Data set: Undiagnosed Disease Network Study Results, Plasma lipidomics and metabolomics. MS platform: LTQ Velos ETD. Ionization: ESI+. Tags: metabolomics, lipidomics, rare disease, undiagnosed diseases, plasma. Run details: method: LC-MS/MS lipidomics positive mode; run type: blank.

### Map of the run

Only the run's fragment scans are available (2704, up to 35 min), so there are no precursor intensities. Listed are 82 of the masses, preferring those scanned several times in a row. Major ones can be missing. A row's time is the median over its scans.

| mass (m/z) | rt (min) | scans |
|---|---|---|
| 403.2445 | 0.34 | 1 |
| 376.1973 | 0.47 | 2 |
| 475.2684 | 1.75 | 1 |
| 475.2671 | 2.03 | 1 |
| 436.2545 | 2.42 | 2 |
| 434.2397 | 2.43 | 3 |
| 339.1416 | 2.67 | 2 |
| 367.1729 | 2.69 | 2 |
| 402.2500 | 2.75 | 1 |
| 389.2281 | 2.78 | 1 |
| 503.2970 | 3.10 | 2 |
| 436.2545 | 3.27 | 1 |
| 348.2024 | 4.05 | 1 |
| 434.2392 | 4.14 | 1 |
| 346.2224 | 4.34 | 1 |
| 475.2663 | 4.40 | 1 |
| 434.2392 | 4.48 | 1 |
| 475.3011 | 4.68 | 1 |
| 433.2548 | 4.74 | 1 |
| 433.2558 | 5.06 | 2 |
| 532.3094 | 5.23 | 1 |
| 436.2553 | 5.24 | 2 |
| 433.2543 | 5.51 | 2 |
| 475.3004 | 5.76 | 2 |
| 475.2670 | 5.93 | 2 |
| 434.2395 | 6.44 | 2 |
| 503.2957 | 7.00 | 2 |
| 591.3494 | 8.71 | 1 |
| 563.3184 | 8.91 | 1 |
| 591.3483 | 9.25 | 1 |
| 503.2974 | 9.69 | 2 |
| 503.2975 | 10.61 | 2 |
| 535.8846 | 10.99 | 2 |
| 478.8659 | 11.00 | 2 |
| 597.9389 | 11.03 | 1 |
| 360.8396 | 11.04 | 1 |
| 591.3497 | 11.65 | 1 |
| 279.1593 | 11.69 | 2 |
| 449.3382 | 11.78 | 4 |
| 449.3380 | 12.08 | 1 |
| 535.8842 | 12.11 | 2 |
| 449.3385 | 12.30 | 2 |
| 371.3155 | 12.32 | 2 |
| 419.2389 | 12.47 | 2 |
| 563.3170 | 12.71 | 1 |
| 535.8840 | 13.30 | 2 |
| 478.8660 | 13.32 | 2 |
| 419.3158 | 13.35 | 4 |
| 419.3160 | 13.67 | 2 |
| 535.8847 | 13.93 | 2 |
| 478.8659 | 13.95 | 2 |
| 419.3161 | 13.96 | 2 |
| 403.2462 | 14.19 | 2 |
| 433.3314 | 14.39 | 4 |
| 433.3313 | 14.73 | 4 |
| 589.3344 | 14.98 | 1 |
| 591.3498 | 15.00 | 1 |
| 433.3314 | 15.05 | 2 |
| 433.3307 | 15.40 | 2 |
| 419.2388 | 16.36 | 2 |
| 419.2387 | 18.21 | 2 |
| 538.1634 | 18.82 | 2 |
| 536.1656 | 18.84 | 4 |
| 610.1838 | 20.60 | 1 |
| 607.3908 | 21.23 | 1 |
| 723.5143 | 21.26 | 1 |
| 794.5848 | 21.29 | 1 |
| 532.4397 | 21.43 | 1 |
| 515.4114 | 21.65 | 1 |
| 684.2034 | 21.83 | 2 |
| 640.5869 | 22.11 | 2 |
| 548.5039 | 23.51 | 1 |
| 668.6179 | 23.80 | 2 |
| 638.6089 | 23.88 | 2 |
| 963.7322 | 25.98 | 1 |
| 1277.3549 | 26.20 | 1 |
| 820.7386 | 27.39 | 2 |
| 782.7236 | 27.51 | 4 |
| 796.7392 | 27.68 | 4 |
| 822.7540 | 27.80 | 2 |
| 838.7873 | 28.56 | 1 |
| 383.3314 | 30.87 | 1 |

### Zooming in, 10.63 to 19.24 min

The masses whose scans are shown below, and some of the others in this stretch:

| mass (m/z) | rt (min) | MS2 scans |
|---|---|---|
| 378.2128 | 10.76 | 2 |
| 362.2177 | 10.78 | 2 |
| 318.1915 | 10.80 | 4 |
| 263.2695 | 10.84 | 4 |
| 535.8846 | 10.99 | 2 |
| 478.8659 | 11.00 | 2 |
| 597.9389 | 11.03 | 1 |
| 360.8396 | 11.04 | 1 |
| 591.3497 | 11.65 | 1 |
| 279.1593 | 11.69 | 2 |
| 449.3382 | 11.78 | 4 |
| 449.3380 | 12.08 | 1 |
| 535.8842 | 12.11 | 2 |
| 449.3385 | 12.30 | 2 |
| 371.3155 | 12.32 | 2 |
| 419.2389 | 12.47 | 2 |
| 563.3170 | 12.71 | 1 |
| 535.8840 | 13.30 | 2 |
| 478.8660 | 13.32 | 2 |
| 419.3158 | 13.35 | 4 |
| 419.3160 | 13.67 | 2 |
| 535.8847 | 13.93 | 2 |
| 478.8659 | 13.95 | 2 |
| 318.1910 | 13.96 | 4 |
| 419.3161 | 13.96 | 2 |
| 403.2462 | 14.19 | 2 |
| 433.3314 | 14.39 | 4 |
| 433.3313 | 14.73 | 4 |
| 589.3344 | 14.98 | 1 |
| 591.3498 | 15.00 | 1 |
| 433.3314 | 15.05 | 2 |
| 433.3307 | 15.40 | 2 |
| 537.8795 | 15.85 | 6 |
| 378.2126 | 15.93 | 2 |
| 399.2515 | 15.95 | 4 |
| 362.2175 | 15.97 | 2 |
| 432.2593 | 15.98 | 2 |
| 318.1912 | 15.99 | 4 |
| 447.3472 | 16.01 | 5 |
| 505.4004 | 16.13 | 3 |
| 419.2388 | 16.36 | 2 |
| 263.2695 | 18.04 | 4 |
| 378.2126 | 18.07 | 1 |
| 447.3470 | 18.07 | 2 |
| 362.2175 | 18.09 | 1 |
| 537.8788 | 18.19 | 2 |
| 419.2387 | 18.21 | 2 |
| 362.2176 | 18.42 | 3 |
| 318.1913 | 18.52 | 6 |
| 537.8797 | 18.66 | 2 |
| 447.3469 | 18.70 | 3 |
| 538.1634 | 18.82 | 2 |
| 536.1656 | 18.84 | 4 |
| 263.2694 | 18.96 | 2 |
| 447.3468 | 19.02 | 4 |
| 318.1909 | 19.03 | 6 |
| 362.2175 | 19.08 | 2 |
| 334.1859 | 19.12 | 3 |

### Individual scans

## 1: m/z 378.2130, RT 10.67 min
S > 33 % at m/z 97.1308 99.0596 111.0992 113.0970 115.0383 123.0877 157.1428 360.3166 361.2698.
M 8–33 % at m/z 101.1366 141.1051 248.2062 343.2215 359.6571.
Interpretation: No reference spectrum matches. No formula scored well.

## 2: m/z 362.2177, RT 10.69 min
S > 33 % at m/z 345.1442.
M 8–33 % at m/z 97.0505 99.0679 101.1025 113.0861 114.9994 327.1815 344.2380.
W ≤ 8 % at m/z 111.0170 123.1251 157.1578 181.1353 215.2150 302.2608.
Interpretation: Ion formula C17H32NO7+; adduct and structure open. This scan alone may not settle the call.

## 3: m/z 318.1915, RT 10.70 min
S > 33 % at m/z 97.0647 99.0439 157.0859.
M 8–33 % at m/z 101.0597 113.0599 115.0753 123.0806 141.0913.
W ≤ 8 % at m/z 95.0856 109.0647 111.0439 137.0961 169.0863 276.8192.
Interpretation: Ion C15H28NO6+, likely [M+NH4]+ of C15H24O6; structure open.
Peak assignments:
- m/z 95.0856 C7H11+
- m/z 97.0647 C6H9O+
- m/z 99.0439 C5H7O2+
- m/z 101.0597 C5H9O2+
- m/z 109.0647 C7H9O+
- m/z 111.0439 C6H7O2+
- m/z 113.0599 C6H9O2+
- m/z 115.0753 C6H11O2+
- m/z 123.0806 C8H11O+ (loss of C7H17NO5)
- m/z 137.0961 C9H13O+ (loss of C6H15NO5)
- m/z 141.0913 C8H13O2+ (loss of C7H15NO4)
- m/z 157.0859 C8H13O3+ (loss of C7H15NO3)
- m/z 169.0863 C9H13O3+ (loss of C6H15NO3)
Chance of each structure for C15H24O6 [M+NH4]+:
- 0.11 CC=COC1C(C2COC(C)(C)O2)OC2OC(C)(C)OC21
- 0.89 none of these

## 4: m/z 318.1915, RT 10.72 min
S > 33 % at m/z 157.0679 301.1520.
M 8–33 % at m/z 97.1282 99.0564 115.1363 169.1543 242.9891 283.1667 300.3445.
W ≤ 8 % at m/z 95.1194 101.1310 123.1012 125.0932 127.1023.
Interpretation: Ion formula C15H28NO6+; adduct and structure open. This scan alone may not settle the call.

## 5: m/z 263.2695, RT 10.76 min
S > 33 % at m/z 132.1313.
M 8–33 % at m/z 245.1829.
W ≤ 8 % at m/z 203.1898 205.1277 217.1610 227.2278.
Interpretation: Best ion formula, uncertain: C14H35N2O2+. This scan alone may not settle the call. Much of the strong signal is not assigned to this ion.

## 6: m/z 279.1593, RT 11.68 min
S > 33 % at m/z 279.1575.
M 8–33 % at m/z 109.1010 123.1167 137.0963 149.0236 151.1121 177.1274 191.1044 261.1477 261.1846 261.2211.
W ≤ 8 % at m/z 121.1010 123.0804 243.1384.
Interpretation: Ion formula C16H23O4+; adduct and structure open.
Peak assignments:
- m/z 109.1010 C8H13+ (loss of C8H10O4)
- m/z 121.1010 C9H13+ (loss of C7H10O4)
- m/z 123.0804 C8H11O+ (loss of C8H12O3)
- m/z 123.1167 C9H15+ (loss of C7H8O4)
- m/z 137.0963 C9H13O+ (loss of C7H10O3)
- m/z 149.0236 C8H5O3+ (loss of C8H18O)
- m/z 151.1121 C10H15O+ (loss of C6H8O3)
- m/z 177.1274 C12H17O+ (loss of C4H6O3)
- m/z 243.1384 C16H19O2+ (loss of 2 H2O)
- m/z 261.1477 C16H21O3+ (loss of H2O)
- m/z 279.1575 precursor

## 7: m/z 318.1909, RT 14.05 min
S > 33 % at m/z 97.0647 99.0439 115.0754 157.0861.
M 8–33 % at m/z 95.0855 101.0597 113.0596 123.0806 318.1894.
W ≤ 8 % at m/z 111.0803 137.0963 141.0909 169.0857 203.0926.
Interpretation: Ion formula C15H28NO6+; adduct and structure open.
Peak assignments:
- m/z 95.0855 C7H11+
- m/z 97.0647 C6H9O+
- m/z 99.0439 C5H7O2+
- m/z 101.0597 C5H9O2+
- m/z 111.0803 C7H11O+
- m/z 113.0596 C6H9O2+
- m/z 115.0754 C6H11O2+
- m/z 123.0806 C8H11O+ (loss of C7H17NO5)
- m/z 137.0963 C9H13O+ (loss of C6H15NO5)
- m/z 141.0909 C8H13O2+ (loss of C7H15NO4)
- m/z 157.0861 C8H13O3+ (loss of C7H15NO3)
- m/z 169.0857 C9H13O3+ (loss of C6H15NO3)
- m/z 318.1894 precursor

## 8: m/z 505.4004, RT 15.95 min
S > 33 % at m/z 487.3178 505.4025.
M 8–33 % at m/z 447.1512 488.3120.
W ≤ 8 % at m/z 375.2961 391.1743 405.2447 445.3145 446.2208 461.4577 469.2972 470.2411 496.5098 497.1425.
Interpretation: Best ion formula, uncertain: C30H53N2O4+. This scan alone may not settle the call.

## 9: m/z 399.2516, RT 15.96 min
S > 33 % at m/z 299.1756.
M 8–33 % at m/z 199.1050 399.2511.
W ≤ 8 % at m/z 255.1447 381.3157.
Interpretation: Ion formula C18H40O7P+; adduct and structure open. This scan alone may not settle the call.

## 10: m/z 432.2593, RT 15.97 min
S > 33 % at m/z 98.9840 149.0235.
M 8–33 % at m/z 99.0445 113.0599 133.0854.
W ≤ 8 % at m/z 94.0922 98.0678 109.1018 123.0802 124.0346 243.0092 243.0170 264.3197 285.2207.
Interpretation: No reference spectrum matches. No formula scored well. Fragments with one fitting formula: 123.0802 C8H11O+, 113.0599 C6H9O2+, 109.1018 C8H13+, 99.0445 C5H7O2+.

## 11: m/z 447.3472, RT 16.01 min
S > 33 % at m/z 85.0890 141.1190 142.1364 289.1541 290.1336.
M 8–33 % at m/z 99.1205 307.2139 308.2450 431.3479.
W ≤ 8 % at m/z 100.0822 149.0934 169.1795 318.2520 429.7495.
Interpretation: Best ion formula, uncertain: C28H47O4+. This scan alone may not settle the call. Much of the strong signal is not assigned to this ion.

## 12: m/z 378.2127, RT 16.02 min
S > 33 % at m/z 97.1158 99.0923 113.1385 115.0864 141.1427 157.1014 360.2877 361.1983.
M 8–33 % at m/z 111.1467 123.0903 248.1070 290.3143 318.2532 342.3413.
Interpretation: Best ion formula, uncertain: C17H32NO8+. This scan alone may not settle the call.

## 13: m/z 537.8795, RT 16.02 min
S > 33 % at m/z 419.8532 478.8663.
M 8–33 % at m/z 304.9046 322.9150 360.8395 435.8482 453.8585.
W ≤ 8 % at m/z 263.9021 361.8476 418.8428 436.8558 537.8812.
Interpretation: Reads as inorganic or metal-containing ion.

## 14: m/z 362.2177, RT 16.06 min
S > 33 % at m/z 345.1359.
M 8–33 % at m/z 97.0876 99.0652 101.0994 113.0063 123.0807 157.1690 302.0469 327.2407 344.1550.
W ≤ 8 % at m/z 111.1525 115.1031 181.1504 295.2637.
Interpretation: Ion formula C17H32NO7+; adduct and structure open. This scan alone may not settle the call.

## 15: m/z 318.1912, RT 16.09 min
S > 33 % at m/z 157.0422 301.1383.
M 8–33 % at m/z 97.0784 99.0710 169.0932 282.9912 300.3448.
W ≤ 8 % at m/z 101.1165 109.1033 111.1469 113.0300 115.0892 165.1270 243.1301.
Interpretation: Ion formula C15H28NO6+; adduct and structure open. This scan alone may not settle the call. Much of the strong signal is not assigned to this ion.

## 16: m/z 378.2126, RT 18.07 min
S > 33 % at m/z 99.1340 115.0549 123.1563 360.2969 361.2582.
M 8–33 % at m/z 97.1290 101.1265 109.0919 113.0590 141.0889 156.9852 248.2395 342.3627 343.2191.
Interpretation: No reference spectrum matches. No formula scored well. Fragments with one fitting formula: 115.0549 C9H7+.

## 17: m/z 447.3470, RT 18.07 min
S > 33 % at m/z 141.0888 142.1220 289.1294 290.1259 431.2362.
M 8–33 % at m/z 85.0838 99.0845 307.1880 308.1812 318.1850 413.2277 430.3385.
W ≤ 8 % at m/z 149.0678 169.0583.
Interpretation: Best ion formula, uncertain: C28H47O4+. Much of the strong signal is not assigned to this ion.

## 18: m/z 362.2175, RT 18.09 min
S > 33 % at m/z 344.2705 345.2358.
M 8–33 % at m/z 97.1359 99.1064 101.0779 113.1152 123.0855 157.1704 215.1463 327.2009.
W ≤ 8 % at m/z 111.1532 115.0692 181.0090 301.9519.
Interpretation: Ion formula C17H32NO7+; adduct and structure open. This scan alone may not settle the call.

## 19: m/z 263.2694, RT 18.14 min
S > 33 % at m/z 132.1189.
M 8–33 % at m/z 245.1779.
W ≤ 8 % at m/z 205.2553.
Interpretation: Best ion formula, uncertain: C14H35N2O2+. This scan alone may not settle the call. Much of the strong signal is not assigned to this ion.

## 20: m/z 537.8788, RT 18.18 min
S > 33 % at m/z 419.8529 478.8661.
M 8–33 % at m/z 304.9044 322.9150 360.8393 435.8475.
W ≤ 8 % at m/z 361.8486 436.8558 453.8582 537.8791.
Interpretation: Reads as inorganic or metal-containing ion.

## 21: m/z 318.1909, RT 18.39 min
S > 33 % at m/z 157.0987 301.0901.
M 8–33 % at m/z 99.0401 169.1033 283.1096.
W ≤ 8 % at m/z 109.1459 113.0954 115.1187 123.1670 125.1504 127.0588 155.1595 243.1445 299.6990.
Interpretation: Ion formula C15H28NO6+; adduct and structure open. This scan alone may not settle the call. Much of the strong signal is not assigned to this ion.

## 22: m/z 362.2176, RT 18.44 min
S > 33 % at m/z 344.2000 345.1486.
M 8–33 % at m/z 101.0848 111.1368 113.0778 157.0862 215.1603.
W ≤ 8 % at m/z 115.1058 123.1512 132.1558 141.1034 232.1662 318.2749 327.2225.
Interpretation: Ion formula C17H32NO7+; adduct and structure open. This scan alone may not settle the call.

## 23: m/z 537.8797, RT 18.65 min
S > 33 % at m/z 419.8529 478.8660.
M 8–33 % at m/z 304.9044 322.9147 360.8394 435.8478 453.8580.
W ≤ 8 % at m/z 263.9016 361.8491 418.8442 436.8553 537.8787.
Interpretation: Reads as inorganic or metal-containing ion.

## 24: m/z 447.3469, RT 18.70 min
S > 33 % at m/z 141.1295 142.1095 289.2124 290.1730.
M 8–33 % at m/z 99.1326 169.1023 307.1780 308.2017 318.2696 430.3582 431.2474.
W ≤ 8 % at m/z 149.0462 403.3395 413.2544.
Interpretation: Best ion formula, uncertain: C28H47O4+. Much of the strong signal is not assigned to this ion.

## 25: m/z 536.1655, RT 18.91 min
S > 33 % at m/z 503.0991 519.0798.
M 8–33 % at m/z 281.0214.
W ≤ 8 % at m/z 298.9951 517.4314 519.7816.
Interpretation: Reads as siloxane background ion. This scan alone may not settle the call.

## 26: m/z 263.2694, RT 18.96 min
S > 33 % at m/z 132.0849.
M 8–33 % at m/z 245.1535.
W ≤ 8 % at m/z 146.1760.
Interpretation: Best ion formula, uncertain: C14H35N2O2+. This scan alone may not settle the call. Much of the strong signal is not assigned to this ion.

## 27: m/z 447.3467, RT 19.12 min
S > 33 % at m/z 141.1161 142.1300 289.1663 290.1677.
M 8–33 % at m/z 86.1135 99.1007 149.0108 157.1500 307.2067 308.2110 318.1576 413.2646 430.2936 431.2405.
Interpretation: Best ion formula, uncertain: C28H47O4+. This scan alone may not settle the call. Much of the strong signal is not assigned to this ion.

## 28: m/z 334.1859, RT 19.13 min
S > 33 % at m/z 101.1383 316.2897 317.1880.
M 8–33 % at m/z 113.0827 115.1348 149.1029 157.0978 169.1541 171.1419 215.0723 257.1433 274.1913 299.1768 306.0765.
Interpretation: Best ion formula, uncertain: C15H28NO7+. This scan alone may not settle the call.

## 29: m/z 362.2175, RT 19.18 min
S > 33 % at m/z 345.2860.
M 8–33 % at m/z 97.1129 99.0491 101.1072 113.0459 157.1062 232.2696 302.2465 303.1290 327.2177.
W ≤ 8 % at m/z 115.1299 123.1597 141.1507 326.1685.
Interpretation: Ion formula C17H32NO7+; adduct and structure open. This scan alone may not settle the call.

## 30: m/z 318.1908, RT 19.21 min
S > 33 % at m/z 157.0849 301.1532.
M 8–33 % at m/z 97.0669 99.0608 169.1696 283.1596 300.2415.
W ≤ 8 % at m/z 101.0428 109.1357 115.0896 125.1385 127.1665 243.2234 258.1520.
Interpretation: Ion formula C15H28NO6+; adduct and structure open. This scan alone may not settle the call.

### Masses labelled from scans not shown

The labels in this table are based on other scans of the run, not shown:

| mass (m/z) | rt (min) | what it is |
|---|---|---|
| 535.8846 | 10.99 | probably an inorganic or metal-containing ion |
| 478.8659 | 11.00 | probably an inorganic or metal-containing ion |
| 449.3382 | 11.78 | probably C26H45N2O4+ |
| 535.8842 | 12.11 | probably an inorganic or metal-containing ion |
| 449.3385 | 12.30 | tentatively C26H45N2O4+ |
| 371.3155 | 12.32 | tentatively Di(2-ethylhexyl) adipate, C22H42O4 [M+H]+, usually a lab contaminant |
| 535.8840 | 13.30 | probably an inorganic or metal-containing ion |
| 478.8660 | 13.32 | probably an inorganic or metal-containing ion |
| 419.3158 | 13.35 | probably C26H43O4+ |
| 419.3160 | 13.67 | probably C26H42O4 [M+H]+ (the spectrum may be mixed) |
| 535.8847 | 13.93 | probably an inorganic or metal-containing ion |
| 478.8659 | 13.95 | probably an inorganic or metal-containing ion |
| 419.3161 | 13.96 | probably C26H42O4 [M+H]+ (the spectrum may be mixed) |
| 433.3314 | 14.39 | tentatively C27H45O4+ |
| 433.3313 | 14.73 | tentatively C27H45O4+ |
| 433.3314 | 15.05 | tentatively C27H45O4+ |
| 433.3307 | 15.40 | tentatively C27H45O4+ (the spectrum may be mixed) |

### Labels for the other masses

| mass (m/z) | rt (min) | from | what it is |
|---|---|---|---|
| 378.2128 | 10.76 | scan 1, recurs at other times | unlabelled (perhaps background, or a peak's tail) |
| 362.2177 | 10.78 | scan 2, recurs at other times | probably C17H32NO7+ (perhaps background, or a peak's tail) |
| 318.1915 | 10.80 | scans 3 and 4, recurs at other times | probably C15H24O6 [M+NH4]+ (perhaps background, or a peak's tail) |
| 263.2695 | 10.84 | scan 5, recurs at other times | tentatively C14H35N2O2+ (the spectrum may be mixed) (perhaps background, or a peak's tail) |
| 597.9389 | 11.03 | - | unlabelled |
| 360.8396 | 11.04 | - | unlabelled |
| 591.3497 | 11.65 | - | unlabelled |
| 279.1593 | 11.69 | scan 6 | C16H23O4+ |
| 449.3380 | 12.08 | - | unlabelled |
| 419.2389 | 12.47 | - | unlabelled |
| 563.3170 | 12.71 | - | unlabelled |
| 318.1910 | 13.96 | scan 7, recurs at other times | C15H28NO6+ (perhaps background, or a peak's tail) |
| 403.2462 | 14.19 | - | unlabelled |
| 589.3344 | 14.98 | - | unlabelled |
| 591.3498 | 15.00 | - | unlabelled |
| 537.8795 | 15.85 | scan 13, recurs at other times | probably an inorganic or metal-containing ion (perhaps background, or a peak's tail) |
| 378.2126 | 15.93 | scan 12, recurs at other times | tentatively C17H32NO8+ (perhaps background, or a peak's tail) |
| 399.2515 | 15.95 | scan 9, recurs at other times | probably C18H40O7P+ (perhaps background, or a peak's tail) |
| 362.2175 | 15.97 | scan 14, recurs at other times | probably C17H32NO7+ (perhaps background, or a peak's tail) |
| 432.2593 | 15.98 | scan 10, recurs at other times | unlabelled (perhaps background, or a peak's tail) |
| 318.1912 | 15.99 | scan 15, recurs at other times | probably C15H28NO6+ (the spectrum may be mixed) (perhaps background, or a peak's tail) |
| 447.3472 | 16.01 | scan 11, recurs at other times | tentatively C28H47O4+ (the spectrum may be mixed) (perhaps background, or a peak's tail) |
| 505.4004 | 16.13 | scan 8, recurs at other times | tentatively C30H53N2O4+ (perhaps background, or a peak's tail) |
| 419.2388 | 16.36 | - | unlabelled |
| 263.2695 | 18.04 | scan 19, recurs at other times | tentatively C14H35N2O2+ (the spectrum may be mixed) (perhaps background, or a peak's tail) |
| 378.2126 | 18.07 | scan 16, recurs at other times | unlabelled (perhaps background, or a peak's tail) |
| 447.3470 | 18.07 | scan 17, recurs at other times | tentatively C28H47O4+ (the spectrum may be mixed) (perhaps background, or a peak's tail) |
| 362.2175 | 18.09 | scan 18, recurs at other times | probably C17H32NO7+ (perhaps background, or a peak's tail) |
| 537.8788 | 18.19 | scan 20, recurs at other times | probably an inorganic or metal-containing ion (perhaps background, or a peak's tail) |
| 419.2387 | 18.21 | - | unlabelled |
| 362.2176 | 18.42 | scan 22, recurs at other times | probably C17H32NO7+ (perhaps background, or a peak's tail) |
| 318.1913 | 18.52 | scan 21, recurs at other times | probably C15H28NO6+ (the spectrum may be mixed) (perhaps background, or a peak's tail) |
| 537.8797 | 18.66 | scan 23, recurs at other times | probably an inorganic or metal-containing ion (perhaps background, or a peak's tail) |
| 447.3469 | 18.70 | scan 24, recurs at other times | tentatively C28H47O4+ (the spectrum may be mixed) (perhaps background, or a peak's tail) |
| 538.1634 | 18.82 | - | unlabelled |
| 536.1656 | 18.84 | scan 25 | probably a siloxane background ion |
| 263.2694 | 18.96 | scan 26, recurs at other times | tentatively C14H35N2O2+ (the spectrum may be mixed) (perhaps background, or a peak's tail) |
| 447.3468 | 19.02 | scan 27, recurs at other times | tentatively C28H47O4+ (the spectrum may be mixed) (perhaps background, or a peak's tail) |
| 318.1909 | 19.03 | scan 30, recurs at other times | probably C15H28NO6+ (perhaps background, or a peak's tail) |
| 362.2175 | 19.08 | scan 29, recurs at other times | probably C17H32NO7+ (perhaps background, or a peak's tail) |
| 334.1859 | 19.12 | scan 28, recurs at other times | tentatively C15H28NO7+ (perhaps background, or a peak's tail) |